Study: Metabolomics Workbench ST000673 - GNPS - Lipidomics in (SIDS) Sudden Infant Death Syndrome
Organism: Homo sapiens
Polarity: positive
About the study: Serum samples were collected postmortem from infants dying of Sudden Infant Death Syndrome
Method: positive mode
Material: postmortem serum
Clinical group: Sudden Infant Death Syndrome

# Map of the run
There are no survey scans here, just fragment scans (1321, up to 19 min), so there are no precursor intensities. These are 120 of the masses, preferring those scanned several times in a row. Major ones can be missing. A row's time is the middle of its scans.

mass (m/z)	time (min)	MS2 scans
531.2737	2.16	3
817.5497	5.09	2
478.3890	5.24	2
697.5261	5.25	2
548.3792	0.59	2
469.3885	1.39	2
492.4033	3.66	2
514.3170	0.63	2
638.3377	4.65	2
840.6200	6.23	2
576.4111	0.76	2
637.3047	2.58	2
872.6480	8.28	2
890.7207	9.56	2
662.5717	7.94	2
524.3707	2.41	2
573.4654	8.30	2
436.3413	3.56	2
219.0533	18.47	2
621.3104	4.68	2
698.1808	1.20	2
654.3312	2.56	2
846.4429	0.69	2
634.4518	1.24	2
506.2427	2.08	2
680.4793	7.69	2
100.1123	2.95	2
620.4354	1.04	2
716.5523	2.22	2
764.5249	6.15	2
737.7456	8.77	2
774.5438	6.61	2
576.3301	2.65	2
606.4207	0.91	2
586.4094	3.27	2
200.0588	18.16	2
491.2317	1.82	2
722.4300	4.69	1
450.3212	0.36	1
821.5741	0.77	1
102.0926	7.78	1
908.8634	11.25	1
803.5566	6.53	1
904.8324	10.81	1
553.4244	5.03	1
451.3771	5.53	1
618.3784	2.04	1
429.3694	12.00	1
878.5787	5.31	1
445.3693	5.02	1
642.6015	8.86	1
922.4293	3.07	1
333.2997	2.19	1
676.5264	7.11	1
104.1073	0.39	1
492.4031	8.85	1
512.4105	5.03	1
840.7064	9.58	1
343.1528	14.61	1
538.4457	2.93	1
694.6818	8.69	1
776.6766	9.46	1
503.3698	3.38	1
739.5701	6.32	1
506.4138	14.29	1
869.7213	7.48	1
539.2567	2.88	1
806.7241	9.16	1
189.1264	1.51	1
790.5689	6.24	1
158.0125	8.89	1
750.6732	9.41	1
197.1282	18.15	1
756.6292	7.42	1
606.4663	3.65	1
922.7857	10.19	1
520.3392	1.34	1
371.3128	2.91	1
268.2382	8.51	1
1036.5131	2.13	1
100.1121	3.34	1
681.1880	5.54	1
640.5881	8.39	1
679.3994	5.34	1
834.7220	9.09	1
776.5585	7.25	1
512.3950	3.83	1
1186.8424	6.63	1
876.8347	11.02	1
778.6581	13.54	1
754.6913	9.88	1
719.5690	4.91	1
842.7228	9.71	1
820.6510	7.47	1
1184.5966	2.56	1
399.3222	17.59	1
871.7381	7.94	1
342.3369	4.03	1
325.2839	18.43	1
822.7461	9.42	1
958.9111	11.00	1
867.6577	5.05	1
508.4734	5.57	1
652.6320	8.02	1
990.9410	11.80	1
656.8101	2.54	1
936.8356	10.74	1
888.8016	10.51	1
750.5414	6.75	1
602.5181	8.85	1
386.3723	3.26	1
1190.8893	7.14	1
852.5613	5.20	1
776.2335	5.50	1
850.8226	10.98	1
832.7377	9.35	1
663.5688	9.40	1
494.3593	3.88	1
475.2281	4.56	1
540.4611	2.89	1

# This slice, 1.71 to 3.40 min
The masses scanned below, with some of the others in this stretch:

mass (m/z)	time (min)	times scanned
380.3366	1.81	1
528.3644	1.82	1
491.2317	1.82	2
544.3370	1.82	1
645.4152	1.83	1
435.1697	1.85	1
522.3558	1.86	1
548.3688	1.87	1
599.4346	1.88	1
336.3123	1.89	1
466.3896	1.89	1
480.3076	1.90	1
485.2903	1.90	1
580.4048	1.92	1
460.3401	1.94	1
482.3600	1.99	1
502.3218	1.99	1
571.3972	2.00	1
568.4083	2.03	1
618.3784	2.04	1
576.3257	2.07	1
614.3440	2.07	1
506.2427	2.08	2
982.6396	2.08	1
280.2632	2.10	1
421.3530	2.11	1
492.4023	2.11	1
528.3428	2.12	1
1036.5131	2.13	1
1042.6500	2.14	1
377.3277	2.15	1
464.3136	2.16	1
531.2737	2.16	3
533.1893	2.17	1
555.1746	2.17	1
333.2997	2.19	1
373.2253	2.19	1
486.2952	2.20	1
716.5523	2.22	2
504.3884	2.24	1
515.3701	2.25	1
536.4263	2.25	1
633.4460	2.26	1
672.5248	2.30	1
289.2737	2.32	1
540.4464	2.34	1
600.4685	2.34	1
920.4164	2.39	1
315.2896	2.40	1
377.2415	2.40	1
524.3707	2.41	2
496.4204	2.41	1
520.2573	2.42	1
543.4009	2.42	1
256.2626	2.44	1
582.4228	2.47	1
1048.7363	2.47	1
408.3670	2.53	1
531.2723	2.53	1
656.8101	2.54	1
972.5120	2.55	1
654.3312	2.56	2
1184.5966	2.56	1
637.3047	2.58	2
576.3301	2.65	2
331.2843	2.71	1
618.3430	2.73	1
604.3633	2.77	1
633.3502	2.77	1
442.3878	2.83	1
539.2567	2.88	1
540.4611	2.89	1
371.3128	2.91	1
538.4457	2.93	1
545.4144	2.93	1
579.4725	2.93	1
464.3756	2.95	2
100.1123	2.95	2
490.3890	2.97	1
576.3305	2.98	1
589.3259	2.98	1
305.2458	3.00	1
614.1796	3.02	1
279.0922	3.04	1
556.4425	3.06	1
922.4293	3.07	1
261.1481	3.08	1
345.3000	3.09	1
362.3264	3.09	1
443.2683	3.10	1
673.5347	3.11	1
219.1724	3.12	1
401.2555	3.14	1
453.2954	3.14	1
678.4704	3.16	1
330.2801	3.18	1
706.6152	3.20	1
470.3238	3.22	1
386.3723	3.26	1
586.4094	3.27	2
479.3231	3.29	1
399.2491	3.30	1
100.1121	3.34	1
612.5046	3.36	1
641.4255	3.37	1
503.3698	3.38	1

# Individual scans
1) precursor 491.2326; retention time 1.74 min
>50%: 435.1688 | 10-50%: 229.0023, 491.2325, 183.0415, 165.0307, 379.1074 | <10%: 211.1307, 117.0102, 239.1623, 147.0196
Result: Ion formula probably C23H41O7P2+. (p = 0.59). Likely class: Benzene and substituted derivatives.
Peak formulas, by exact mass:
m/z 165.0307 C5H10O4P+
m/z 229.0023 C5H11O6P2+
m/z 379.1074 C15H25O7P2+ loss of C8H16
m/z 435.1688 C19H33O7P2+ loss of C4H8
m/z 491.2325 precursor

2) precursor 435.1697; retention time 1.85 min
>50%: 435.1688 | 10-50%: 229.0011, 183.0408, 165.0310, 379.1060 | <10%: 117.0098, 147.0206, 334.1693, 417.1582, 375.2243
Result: Ion C19H33O7P2+, likely [M+H]+ of C19H32O7P2; structure open.

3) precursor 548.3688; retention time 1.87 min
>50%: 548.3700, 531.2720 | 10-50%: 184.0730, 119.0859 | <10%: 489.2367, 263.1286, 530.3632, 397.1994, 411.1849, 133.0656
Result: The ion is C28H55NO7P+.

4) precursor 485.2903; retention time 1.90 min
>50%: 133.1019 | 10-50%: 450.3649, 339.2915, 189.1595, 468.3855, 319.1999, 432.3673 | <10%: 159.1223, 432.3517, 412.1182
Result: [M+H]+ of C29H40O6, probably CCCc1ccc(C2OC(C(O)CO)C3OC(c4ccc(CCC)cc4)OC(CCC)C3O2)cc1. (p = 0.81).
Peak formulas, by exact mass:
m/z 133.1019 C10H13+
Ranked candidates for C29H40O6 [M+H]+:
CCCc1ccc(C2OC(C(O)CO)C3OC(c4ccc(CCC)cc4)OC(CCC)C3O2)cc1 0.81
none of these 0.19

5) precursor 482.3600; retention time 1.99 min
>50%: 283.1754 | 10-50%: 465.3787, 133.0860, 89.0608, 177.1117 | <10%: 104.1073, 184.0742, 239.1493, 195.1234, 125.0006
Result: Ion formula probably C24H53NO6P+.

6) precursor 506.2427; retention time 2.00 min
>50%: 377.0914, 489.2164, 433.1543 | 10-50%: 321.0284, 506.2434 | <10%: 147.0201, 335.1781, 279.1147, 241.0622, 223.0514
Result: Ion C23H42NO7P2+, likely [M+NH4]+ of C23H38O7P2; structure open. (p = 0.81).
Peak formulas, by exact mass:
m/z 147.0201 C5H8O3P+
m/z 321.0284 C11H15O7P2+ loss of C12H27N
m/z 335.1781 C19H28O3P+
m/z 377.0914 C15H23O7P2+ loss of C8H19N
m/z 433.1543 C19H31O7P2+ loss of C4H11N
m/z 489.2164 C23H39O7P2+ loss of NH3
m/z 506.2434 precursor
Ranked candidates for C23H38O7P2 [M+NH4]+:
CC(C)(C)c1cc(C(C)(C)C)c(OP2OCC3(CO2)COP(=O)(O)OC3)c(C(C)(C)C)c1 (in silico) 0.18
none of these 0.82

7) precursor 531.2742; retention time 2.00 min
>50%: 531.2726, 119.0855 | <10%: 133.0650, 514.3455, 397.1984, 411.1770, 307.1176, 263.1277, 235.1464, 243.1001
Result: Ion formula probably C33H39O6+. Another ion of the same compound would help confirm this. (p = 0.86).
Peak formulas, by exact mass:
m/z 119.0855 C9H11+
m/z 133.0650 C9H9O+
m/z 263.1277 C15H19O4+
m/z 307.1176 C16H19O6+
m/z 531.2726 precursor

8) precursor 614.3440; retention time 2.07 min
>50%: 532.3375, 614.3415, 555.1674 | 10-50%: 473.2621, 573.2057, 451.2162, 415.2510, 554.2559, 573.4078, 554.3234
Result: Mass differences fit C2H4O2 to 554.3234. Formula: undetermined. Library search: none.

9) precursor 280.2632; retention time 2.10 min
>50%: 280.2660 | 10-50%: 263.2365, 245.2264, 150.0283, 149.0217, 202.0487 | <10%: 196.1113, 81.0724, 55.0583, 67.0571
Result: Mass differences fit NH3 to 263.2365, H2O + NH3 to 245.2264. Formula: undetermined. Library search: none.

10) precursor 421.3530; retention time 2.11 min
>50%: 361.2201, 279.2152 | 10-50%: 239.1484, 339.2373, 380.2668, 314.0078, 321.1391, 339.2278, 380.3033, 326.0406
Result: Ion formula probably C23H49O6+. This scan alone may not settle the call.

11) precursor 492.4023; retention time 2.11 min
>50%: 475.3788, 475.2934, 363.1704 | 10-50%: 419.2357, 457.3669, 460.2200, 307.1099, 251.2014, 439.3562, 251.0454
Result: Mass differences fit H2O + NH3 to 457.3669. Formula: undetermined. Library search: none.

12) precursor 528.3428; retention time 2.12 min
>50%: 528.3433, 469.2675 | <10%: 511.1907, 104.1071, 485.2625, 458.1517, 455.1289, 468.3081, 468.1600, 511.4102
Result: Ion formula probably C26H52NNaO6P+. Another ion of the same compound would help confirm this. (p = 0.59).
Peak formulas, by exact mass:
m/z 104.1071 C5H14NO+
m/z 469.2675 C23H43NaO6P+ loss of C3H9N
m/z 528.3433 precursor

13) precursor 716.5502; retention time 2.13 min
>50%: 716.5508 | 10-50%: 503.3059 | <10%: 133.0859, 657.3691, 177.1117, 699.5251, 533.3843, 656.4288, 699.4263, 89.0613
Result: [M+NH4]+ of C36H74O12; a weak lead is CCCCCCCCCCCCCCOCCOCCOCCOCCOCCOCCOCCOCCOCCOCCOCCO or something close to it. (p = 0.62). Likely class: Organooxygen compounds.
Peak formulas, by exact mass:
m/z 133.0859 C6H13O3+
m/z 177.1117 C8H17O4+
m/z 503.3059 C22H47O12+
m/z 699.5251 C36H75O12+ loss of NH3
m/z 716.5508 precursor

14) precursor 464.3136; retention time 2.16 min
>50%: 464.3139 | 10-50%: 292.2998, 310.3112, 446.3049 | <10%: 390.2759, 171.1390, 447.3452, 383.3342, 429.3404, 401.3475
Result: Lipid LPE O-18:2 (C23H46NO6P, [M+H]+); chains and positions are not fixed. (p = 0.95).
Peak formulas, by exact mass:
m/z 292.2998 C20H38N+ loss of C3H9O6P
m/z 310.3112 C20H40NO+ loss of C3H7O5P
m/z 390.2759 C20H41NO4P+ loss of C3H6O2
m/z 446.3049 C23H45NO5P+ loss of H2O
m/z 464.3139 precursor

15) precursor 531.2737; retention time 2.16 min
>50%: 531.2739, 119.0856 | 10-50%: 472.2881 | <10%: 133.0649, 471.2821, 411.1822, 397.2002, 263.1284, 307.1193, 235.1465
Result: Ion formula probably C33H39O6+. Another ion of the same compound would help confirm this. (p = 0.76).
Peak formulas, by exact mass:
m/z 119.0856 C9H11+
m/z 133.0649 C9H9O+
m/z 263.1284 C15H19O4+
m/z 307.1193 C16H19O6+
m/z 397.2002 C24H29O5+ loss of C9H10O
m/z 411.1822 C24H27O6+ loss of C9H12
m/z 531.2739 precursor

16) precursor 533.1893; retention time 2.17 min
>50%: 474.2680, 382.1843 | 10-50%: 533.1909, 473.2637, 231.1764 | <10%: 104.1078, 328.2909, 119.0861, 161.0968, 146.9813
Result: By mass alone: 119.0861 C9H11+, 104.1078 C5H14NO+. Formula: undetermined. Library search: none.

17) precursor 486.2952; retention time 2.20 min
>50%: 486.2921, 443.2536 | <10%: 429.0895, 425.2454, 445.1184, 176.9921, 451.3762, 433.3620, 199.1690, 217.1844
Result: Elutes with scan 14, and the two masses fit one molecule, C23H46NO6P, as [M+H]+ there and [M+Na]+ here. Tentatively the lipid LPE O-18:2 (C23H46NO6P, [M+Na]+). (p = 0.60).
Peak formulas, by exact mass:
m/z 176.9921 C3H7NaO5P+
m/z 199.1690 C12H23O2+
m/z 443.2536 C21H41NaO6P+ loss of C2H5N
m/z 486.2921 precursor

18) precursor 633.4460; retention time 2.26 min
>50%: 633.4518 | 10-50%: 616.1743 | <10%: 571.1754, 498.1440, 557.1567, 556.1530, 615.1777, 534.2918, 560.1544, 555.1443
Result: Ion formula probably C36H66KO6+. Another ion of the same compound would help confirm this.

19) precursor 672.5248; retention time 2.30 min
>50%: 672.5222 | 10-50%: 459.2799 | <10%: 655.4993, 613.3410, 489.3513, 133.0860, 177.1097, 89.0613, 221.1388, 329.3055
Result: [M+NH4]+ of C34H70O11; a weak lead is CCCCCCCCCCCCCCOCCOCCOCCOCCOCCOCCOCCOCCOCCOCCO or something close to it. (p = 0.55). Likely class: Organooxygen compounds.
Peak formulas, by exact mass:
m/z 133.0860 C6H13O3+
m/z 221.1388 C10H21O5+
m/z 329.3055 C20H41O3+
m/z 459.2799 C20H43O11+
m/z 655.4993 C34H71O11+ loss of NH3
m/z 672.5222 precursor

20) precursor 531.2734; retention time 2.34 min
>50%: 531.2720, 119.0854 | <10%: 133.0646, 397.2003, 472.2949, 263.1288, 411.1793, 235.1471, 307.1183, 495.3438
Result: Ion formula probably C33H39O6+. Another ion of the same compound would help confirm this. (p = 0.78).
Peak formulas, by exact mass:
m/z 119.0854 C9H11+
m/z 133.0646 C9H9O+
m/z 235.1471 C18H19+
m/z 263.1288 C15H19O4+
m/z 307.1183 C16H19O6+
m/z 397.2003 C24H29O5+ loss of C9H10O
m/z 411.1793 C24H27O6+ loss of C9H12
m/z 531.2720 precursor

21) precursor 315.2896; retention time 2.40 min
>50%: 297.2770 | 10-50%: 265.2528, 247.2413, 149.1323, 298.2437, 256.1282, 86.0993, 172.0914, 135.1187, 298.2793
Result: Ion formula probably C19H39O3+. Another ion of the same compound would help confirm this. (p = 0.51).
Peak formulas, by exact mass:
m/z 149.1323 C11H17+
m/z 247.2413 C18H31+
m/z 265.2528 C18H33O+
m/z 297.2770 C19H37O2+ loss of H2O

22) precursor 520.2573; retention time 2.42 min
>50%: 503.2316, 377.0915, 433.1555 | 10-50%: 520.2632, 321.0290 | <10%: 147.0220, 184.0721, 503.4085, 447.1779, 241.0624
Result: Mass differences fit NH3 to 503.2316. Tentative formulas, best first: C33H34N3O3+, score 0.24; C30H35FN3O4+, score 0.12. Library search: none.

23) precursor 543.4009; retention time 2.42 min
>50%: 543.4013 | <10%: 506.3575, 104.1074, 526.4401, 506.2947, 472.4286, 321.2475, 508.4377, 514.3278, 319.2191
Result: Ion formula probably C32H56NaO5+. Another ion of the same compound would help confirm this.

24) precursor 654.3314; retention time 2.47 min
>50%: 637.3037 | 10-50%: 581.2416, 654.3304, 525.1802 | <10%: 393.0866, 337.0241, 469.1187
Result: Ion C33H54NO8P2+, likely [M+NH4]+ of C33H50O8P2; structure open. (p = 0.78).
Peak formulas, by exact mass:
m/z 525.1802 C25H35O8P2+ loss of C8H19N
m/z 581.2416 C29H43O8P2+ loss of C4H11N
m/z 637.3037 C33H51O8P2+ loss of NH3
m/z 654.3304 precursor
Ranked candidates for C33H50O8P2 [M+NH4]+:
CC(C)(C)c1ccc(OP2(=O)OCC3(CO2)COP(=O)(Oc2ccc(C(C)(C)C)cc2C(C)(C)C)OC3)c(C(C)(C)C)c1 0.60
none of these 0.40

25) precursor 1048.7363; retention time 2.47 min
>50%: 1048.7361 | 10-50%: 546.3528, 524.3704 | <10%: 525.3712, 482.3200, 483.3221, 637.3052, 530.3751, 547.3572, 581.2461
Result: Ion formula probably C52H109N2O14P2+. The selected precursor is its M+1 isotope peak.

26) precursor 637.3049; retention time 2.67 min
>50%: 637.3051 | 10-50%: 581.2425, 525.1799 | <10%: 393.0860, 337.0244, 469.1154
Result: Appears at about the same time as scan 24, and together they fit one molecule, C33H50O8P2, as [M+NH4]+ there and [M+H]+ here. So this ion is probably C33H51O8P2+.
Peak formulas, by exact mass:
m/z 393.0860 C15H23O8P2+
m/z 469.1154 C21H27O8P2+ loss of C12H24
m/z 525.1799 C25H35O8P2+ loss of C8H16
m/z 581.2425 C29H43O8P2+ loss of C4H8
m/z 637.3051 precursor

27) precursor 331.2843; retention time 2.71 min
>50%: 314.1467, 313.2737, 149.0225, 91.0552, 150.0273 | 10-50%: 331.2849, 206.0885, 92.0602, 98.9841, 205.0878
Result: The ion is C19H39O4+.

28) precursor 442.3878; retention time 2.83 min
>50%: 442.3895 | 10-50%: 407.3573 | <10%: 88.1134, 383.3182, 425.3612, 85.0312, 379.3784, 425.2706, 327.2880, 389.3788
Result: Ion formula probably C26H52NO4+.

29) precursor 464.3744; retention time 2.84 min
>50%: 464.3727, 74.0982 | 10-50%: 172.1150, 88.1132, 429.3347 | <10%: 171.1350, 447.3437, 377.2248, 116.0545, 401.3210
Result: Ion formula probably C28H50NO4+. This scan alone may not settle the call.

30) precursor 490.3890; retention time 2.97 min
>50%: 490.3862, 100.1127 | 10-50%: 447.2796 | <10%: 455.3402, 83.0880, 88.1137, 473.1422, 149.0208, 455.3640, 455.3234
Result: Ion formula probably C30H52NO4+. This spectrum alone may not be enough to confirm it. (p = 0.54).
Peak formulas, by exact mass:
m/z 100.1127 C6H14N+
m/z 490.3862 precursor

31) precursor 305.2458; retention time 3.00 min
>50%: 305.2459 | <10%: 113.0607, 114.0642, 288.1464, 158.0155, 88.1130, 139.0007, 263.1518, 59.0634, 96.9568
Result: Ion formula probably C18H34NaO2+. Another ion of the same compound would help confirm this.

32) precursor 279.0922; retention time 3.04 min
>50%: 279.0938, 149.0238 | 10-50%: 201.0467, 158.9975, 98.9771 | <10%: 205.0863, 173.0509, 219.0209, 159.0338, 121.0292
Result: The ion is C18H16OP+.

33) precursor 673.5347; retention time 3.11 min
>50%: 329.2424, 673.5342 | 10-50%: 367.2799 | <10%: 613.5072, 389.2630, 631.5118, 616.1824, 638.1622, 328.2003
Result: Tentative formulas, best first: C37H73N2O8+, score 0.15. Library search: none.

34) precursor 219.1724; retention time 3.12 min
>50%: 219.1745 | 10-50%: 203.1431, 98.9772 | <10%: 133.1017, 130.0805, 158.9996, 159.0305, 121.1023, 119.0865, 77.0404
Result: Formula: undetermined. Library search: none.

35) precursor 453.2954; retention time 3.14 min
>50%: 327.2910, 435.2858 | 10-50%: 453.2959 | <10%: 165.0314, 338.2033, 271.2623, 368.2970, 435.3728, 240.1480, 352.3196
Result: Ion C22H46O7P+, likely [M+H]+ of C22H45O7P; structure open. (p = 0.82).
Peak formulas, by exact mass:
m/z 165.0314 C5H10O4P+
m/z 271.2623 C17H35O2+ loss of C5H11O5P
m/z 327.2910 C20H39O3+ loss of C2H7O4P
m/z 435.2858 C22H44O6P+ loss of H2O
m/z 453.2959 precursor
Ranked candidates for C22H45O7P [M+H]+:
CCCCCCCCCCCCCCCCC(=O)OCC(O)COP(=O)(OC)OC (in silico) 0.15
none of these 0.85

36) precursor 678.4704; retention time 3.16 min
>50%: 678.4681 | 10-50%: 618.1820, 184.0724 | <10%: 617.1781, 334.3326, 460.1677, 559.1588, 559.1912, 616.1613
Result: Ion formula probably C35H69NO9P+.

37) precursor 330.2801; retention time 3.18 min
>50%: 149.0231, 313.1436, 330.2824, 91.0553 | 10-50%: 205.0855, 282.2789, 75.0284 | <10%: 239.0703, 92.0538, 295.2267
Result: Ion C19H40NOS+, likely [M+H]+ of C19H39NOS; structure open. Much of the strong signal is not assigned to this ion.

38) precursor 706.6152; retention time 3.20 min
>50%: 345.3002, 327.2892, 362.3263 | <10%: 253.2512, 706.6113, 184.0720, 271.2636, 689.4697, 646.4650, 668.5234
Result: Tentative formulas, best first: C40H84NO8+, score 0.09. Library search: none.

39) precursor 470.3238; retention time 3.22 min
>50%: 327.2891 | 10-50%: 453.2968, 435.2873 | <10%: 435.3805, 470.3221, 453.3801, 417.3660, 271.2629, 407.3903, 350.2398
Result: Ion C22H49NO7P+, likely [M+NH4]+ of C22H45O7P; structure open. (p = 0.80). Likely class: Glycerophospholipids.
Peak formulas, by exact mass:
m/z 327.2891 C20H39O3+
m/z 435.2873 C22H44O6P+ loss of H2O + NH3
m/z 453.2968 C22H46O7P+ loss of NH3
m/z 470.3221 precursor
Ranked candidates for C22H45O7P [M+NH4]+:
CCCCCCCCCCCCCCCCC(=O)OCC(O)COP(=O)(OC)OC (in silico) 0.14
CCCCCCCCCCCCCCCCC(=O)OCC(O)COP(=O)(O)OCC (in silico) 0.05
none of these 0.81

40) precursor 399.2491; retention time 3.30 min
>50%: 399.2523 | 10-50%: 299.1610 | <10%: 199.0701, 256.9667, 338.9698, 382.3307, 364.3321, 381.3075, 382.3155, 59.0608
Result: [M+H]+ of C18H39O7P: Tri(butoxyethyl)phosphate, CCCCOCCOP(=O)(OCCOCCCC)OCCOCCCC, or an isomer much like it.

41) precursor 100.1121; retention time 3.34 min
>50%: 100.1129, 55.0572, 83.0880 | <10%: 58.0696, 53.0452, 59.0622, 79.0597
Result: The ion is C6H14N+. This scan alone may not settle the call.

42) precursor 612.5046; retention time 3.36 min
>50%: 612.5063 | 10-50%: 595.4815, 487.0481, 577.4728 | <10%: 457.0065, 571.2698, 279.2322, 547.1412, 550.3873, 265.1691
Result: Ion formula probably C33H66N5O5+.

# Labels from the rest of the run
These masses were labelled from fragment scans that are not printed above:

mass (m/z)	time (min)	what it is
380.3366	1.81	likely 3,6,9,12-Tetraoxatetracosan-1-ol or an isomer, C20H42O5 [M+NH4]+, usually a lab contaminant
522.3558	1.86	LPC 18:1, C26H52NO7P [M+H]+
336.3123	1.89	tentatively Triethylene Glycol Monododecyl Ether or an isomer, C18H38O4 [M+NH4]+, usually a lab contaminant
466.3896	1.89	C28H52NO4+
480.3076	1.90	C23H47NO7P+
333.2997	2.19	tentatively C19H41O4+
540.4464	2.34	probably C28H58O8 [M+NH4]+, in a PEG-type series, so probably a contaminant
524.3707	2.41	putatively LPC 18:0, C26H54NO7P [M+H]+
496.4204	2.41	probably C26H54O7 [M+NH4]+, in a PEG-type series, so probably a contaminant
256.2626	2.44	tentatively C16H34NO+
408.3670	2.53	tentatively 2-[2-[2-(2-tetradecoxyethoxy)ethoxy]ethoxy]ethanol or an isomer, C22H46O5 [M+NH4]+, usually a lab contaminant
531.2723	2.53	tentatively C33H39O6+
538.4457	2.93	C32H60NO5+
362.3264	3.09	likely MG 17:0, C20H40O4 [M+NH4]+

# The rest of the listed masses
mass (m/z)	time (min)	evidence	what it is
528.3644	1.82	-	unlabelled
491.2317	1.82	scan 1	tentatively C23H41O7P2+
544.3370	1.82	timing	probably [M+Na]+ of the molecule that gives 522.3558 (LPC 18:1)
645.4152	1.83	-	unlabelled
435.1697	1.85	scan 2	probably C19H32O7P2 [M+H]+
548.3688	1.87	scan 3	probably C28H55NO7P+
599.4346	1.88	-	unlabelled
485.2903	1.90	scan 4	likely CCCc1ccc(C2OC(C(O)CO)C3OC(c4ccc(CCC)cc4)OC(CCC)C3O2)cc1, C29H40O6 [M+H]+
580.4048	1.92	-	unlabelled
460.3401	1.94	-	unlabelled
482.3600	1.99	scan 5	tentatively C24H53NO6P+
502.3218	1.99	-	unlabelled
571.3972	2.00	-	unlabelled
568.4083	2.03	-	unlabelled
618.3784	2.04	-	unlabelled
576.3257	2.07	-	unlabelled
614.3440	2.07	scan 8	unlabelled
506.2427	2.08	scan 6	probably C23H38O7P2 [M+NH4]+
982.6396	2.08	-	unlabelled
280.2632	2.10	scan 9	unlabelled
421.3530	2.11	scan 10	tentatively C23H49O6+
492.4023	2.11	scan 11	unlabelled
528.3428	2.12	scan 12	tentatively C26H52NNaO6P+
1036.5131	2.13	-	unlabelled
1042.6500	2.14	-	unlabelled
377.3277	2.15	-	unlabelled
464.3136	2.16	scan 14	LPE O-18:2, C23H46NO6P [M+H]+
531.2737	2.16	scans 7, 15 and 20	tentatively C33H39O6+
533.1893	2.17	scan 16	unlabelled
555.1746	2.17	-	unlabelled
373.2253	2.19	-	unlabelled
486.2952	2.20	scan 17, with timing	probably [M+Na]+ of the molecule that gives 464.3136 (LPE O-18:2)
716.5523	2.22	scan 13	tentatively CCCCCCCCCCCCCCOCCOCCOCCOCCOCCOCCOCCOCCOCCOCCOCCO or an isomer, C36H74O12 [M+NH4]+, usually a lab contaminant
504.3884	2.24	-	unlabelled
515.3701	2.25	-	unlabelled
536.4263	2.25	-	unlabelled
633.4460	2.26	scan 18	tentatively C36H66KO6+
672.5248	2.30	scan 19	tentatively CCCCCCCCCCCCCCOCCOCCOCCOCCOCCOCCOCCOCCOCCOCCO or an isomer, C34H70O11 [M+NH4]+, usually a lab contaminant
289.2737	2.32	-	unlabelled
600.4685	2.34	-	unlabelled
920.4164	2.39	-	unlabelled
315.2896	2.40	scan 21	tentatively C19H39O3+
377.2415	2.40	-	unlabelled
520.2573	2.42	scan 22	unlabelled
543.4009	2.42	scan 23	tentatively C32H56NaO5+
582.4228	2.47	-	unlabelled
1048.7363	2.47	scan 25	perhaps an isotope peak of C52H109N2O14P2+
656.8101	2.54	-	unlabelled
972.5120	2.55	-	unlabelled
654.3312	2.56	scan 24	probably C33H50O8P2 [M+NH4]+
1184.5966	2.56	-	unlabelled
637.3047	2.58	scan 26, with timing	probably [M+H]+ of the molecule that gives 654.3312 (C33H50O8P2)
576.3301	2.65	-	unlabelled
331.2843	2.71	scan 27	probably C19H39O4+
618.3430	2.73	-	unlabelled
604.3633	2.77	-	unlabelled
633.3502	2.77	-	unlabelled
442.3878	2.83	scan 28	tentatively C26H52NO4+
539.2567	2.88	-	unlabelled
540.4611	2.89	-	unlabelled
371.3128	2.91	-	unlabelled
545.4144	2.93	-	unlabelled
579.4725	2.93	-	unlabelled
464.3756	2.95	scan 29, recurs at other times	tentatively C28H50NO4+ (perhaps background, or a peak's tail)
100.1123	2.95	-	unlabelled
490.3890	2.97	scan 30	tentatively C30H52NO4+
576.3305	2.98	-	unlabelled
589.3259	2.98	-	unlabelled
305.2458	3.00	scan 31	tentatively C18H34NaO2+
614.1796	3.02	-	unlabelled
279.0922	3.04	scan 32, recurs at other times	probably C18H16OP+ (perhaps background, or a peak's tail)
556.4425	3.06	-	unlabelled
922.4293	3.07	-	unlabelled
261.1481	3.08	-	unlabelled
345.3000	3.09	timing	probably [M+H]+ of the molecule that gives 362.3264 (likely MG 17:0)
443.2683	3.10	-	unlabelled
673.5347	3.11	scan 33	unlabelled
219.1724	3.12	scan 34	unlabelled
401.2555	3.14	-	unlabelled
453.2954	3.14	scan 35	probably C22H45O7P [M+H]+
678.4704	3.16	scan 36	tentatively C35H69NO9P+
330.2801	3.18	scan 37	probably C19H39NOS [M+H]+ (the spectrum may be mixed)
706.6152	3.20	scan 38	unlabelled
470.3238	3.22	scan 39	probably C22H45O7P [M+NH4]+
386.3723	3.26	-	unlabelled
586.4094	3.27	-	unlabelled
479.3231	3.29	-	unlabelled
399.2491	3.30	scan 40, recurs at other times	likely Tri(butoxyethyl)phosphate or an isomer, C18H39O7P [M+H]+, usually a lab contaminant (perhaps background, or a peak's tail)
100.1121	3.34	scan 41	probably C6H14N+
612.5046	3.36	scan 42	tentatively C33H66N5O5+
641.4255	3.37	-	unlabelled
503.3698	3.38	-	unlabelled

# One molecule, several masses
- At 1.86 min, 2 masses probably come from one molecule, LPC 18:1 (C26H52NO7P): 522.3558 [M+H]+ and 544.3370 [M+Na]+.
- At 2.16 min, 2 masses probably come from one molecule, LPE O-18:2 (C23H46NO6P): 464.3136 [M+H]+ and 486.2952 [M+Na]+.
- At 2.56 min, 2 masses probably come from one molecule, C33H50O8P2: 654.3312 [M+NH4]+ and 637.3047 [M+H]+.
- At 3.09 min, 2 masses probably come from one molecule, likely MG 17:0 (C20H40O4): 362.3264 [M+NH4]+ and 345.3000 [M+H]+.